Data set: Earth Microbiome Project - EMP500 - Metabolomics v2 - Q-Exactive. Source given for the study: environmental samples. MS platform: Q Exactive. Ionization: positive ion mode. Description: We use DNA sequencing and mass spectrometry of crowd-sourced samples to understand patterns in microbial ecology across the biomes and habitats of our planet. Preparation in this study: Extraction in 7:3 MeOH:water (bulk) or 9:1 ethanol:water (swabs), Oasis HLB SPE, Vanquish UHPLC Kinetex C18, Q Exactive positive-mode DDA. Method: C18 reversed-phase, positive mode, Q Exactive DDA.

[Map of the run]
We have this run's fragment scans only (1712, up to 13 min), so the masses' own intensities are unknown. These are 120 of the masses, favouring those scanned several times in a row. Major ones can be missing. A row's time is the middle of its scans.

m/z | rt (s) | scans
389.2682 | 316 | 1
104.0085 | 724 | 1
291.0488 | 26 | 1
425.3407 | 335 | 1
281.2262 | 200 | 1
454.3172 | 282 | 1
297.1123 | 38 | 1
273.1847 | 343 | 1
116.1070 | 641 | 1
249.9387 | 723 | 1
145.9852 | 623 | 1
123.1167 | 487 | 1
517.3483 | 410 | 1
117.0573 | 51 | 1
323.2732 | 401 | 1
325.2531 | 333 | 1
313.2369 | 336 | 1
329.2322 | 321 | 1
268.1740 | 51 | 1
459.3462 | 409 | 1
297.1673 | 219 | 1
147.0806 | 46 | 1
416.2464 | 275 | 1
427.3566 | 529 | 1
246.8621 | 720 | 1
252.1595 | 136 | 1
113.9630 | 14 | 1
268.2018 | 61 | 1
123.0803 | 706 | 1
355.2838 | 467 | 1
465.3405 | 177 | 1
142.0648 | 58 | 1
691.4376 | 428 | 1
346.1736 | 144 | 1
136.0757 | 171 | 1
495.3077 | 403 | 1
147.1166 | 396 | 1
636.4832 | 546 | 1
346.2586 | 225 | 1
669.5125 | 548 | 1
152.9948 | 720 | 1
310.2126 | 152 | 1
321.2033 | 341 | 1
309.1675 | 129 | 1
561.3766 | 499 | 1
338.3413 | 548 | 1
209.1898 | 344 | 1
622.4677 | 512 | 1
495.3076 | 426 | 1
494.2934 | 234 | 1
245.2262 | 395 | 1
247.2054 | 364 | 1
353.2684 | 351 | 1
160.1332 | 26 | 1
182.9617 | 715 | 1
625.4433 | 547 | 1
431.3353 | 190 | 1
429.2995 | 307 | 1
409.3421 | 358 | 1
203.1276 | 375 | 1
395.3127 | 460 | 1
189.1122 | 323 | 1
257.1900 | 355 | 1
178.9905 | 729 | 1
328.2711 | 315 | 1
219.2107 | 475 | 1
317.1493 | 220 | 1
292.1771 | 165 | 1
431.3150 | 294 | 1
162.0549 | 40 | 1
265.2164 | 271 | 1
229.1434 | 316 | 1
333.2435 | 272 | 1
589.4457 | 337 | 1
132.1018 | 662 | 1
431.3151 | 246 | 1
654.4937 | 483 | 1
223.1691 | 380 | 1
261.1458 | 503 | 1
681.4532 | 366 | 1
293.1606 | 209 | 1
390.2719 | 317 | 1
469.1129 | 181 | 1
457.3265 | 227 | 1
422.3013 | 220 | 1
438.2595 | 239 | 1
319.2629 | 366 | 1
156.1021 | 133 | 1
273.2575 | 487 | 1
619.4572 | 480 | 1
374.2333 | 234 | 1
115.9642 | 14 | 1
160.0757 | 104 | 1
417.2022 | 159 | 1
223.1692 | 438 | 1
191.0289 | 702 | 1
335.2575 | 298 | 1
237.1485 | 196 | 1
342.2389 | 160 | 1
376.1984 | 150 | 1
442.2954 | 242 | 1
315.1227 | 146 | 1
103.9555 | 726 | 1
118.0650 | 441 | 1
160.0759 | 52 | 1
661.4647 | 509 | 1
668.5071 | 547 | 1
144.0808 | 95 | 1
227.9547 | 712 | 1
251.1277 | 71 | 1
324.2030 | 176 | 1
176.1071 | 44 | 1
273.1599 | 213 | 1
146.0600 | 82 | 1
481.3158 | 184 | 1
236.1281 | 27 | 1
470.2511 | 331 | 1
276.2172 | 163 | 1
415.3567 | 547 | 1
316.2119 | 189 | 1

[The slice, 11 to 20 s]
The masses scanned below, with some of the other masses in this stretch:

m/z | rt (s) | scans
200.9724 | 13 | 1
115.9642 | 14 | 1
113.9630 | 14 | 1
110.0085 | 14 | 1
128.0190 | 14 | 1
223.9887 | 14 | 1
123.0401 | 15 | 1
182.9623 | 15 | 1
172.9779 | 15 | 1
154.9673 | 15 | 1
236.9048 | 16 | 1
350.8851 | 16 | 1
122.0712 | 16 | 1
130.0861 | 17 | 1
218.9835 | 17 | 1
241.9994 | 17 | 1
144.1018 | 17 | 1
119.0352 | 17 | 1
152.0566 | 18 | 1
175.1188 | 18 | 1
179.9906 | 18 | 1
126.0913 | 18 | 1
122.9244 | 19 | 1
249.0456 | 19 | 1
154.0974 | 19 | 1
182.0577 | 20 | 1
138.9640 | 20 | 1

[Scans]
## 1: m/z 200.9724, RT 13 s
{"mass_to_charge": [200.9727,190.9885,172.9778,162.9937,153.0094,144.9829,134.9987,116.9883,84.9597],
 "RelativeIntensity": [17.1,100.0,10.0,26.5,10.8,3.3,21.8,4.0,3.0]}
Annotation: Probably not a sample metabolite as such: calcium adduct ion, CaC8H3NO3+. Estimated probability 0.93.

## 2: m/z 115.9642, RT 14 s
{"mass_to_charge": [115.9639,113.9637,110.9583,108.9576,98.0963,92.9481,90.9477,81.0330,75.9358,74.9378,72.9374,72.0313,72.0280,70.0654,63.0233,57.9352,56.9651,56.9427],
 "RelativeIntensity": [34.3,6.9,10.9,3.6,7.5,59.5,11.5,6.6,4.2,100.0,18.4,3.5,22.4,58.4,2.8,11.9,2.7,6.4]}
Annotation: Probably not a sample metabolite as such: nickel adduct ion, NiC2H4NO+. A better scan would help confirm this. Estimated probability 0.76.

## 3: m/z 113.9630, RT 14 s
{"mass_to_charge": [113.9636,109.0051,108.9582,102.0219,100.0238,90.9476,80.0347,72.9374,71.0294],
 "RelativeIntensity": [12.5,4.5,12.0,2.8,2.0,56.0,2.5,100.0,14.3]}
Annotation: Probably not a sample metabolite as such: iron adduct ion, FeC2H4NO+. Estimated probability 0.97.

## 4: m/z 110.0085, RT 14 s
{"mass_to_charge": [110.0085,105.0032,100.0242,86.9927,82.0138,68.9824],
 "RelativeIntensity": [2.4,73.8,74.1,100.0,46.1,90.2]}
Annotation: Probably not a sample metabolite as such: magnesium adduct ion, MgC3H4NO2+. Estimated probability 0.97.

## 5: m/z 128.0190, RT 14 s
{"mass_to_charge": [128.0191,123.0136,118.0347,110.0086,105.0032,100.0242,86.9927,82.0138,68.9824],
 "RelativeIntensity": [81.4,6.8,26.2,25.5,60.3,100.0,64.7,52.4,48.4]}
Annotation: Probably not a sample metabolite as such: magnesium adduct ion, MgC3H6NO3+. Estimated probability 0.73.

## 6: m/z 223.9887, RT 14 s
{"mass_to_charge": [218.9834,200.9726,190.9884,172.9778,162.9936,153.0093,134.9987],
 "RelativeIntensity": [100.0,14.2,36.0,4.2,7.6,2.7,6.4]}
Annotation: Likely metal adduct ion. Estimated probability 0.58.

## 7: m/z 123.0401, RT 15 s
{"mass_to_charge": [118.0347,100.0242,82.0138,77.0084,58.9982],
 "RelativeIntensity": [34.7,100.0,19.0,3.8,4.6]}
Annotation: Probably not a sample metabolite as such: magnesium adduct ion, MgC4H7N2O+. Estimated probability 0.89.

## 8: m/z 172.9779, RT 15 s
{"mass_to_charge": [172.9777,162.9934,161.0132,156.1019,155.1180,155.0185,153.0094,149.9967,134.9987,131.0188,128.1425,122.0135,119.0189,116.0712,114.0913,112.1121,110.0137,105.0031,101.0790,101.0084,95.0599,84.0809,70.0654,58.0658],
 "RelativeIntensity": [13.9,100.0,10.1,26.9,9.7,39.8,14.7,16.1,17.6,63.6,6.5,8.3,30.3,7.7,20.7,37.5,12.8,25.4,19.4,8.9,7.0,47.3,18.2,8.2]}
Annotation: Not annotated.

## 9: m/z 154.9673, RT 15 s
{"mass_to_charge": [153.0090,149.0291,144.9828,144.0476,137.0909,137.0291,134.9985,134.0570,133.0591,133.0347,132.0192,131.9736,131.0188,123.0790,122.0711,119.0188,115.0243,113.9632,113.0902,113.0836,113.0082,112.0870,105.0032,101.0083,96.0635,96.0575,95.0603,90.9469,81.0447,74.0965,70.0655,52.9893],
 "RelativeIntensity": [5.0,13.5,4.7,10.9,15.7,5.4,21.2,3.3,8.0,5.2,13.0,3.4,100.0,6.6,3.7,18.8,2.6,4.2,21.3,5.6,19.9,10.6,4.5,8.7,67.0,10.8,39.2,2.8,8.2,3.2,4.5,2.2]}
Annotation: Not annotated.

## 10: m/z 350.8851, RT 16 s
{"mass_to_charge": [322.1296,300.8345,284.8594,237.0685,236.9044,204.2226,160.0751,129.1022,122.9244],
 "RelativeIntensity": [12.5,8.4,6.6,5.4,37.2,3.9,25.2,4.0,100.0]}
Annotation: Likely inorganic or metal-containing ion. A better scan would help confirm this. Estimated probability 0.78.

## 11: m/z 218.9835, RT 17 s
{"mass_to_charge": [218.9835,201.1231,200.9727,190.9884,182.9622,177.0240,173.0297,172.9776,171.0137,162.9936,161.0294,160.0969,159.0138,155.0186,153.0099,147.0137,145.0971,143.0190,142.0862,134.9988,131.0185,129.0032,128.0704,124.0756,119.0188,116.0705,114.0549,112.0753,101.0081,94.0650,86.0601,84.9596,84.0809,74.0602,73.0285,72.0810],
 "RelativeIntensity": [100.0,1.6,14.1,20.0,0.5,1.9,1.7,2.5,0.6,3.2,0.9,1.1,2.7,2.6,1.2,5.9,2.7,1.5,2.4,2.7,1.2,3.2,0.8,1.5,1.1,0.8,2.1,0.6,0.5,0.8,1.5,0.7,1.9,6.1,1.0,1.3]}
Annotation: Precursor loses H2O to 200.9727, CO to 190.9884, CH2O2 to 172.9776. Tentative composition C7H4N2NaO3S+. The call may need more than this one scan. Estimated probability 0.69.

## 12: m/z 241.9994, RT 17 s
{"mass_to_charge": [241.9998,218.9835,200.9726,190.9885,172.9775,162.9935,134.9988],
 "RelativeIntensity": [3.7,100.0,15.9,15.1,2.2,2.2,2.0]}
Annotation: Likely inorganic or metal-containing ion. Estimated probability 0.80.

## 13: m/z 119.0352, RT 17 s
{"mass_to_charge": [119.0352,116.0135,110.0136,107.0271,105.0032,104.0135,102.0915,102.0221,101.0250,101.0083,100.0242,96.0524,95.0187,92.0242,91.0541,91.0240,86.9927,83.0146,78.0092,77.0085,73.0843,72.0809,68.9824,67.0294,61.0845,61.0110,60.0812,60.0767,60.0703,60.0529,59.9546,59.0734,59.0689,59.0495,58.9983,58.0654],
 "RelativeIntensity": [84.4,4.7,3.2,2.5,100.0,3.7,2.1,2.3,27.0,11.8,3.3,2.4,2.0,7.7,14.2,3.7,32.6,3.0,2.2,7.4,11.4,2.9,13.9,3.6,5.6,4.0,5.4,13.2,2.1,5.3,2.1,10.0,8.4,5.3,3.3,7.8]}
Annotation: Tentative composition C5H3N4+. This ion alone may not settle the call.

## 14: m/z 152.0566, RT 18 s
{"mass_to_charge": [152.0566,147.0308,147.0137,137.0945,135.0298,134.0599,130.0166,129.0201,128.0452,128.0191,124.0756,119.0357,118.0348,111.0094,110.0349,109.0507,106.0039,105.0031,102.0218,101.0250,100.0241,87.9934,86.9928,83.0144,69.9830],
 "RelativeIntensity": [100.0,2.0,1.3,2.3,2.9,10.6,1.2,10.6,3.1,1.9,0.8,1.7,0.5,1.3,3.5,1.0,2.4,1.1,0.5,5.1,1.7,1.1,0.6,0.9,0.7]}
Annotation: Precursor loses NH3 to 135.0298. Composition C5H6N5O+; not identified further.

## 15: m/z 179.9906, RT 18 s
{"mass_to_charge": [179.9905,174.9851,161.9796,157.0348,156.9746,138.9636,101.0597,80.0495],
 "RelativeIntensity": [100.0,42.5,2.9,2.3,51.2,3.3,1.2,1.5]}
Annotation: Likely inorganic or metal-containing ion. Estimated probability 0.80.

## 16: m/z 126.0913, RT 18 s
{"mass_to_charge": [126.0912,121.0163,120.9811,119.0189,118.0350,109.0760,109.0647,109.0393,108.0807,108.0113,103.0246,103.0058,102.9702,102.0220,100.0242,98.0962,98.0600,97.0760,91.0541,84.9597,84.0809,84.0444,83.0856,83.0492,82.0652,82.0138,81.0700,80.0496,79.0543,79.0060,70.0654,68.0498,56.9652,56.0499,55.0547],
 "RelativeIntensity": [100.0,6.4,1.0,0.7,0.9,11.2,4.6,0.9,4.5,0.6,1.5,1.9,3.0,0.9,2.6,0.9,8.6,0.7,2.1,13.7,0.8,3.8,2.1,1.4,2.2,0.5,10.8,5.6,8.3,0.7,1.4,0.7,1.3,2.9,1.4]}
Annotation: Precursor loses NH3 to 109.0647, C2H4 to 98.0600, CH3NO to 81.0700, C2H6O to 80.0496. Likely formula C7H11NO ([M+H]+, ion C7H12NO+). Estimated probability 0.77.
Ranked candidates for C7H11NO [M+H]+:
- 3-Quinuclidone, O=C1CN2CCC1CC2, p=15%
- 2,3,3a,4,5,6-hexahydrofuro[3,2-b]pyridine, C1=C2OCCC2NCC1, p=4%
- other, p=81%

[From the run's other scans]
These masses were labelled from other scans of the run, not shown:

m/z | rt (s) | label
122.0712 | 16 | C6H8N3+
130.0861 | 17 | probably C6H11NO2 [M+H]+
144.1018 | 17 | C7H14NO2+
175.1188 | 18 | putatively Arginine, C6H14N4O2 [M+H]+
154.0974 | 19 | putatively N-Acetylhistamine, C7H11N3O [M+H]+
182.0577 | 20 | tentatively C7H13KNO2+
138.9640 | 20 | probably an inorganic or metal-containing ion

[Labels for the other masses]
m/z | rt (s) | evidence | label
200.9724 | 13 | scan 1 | probably a calcium adduct ion
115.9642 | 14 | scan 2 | probably a nickel adduct ion
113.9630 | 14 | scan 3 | probably an iron adduct ion
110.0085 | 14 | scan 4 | probably a magnesium adduct ion
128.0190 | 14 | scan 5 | probably a magnesium adduct ion
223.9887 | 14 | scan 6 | probably a metal adduct ion
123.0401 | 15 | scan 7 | probably a magnesium adduct ion
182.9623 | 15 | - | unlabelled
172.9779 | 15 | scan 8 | unlabelled
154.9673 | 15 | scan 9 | unlabelled
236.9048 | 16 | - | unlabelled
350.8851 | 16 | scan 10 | probably an inorganic or metal-containing ion
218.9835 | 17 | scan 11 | tentatively C7H4N2NaO3S+
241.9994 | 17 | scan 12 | probably an inorganic or metal-containing ion
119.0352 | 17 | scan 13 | tentatively C5H3N4+
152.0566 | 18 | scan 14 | probably C5H6N5O+
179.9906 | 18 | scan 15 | probably an inorganic or metal-containing ion
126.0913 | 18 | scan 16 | probably C7H11NO [M+H]+
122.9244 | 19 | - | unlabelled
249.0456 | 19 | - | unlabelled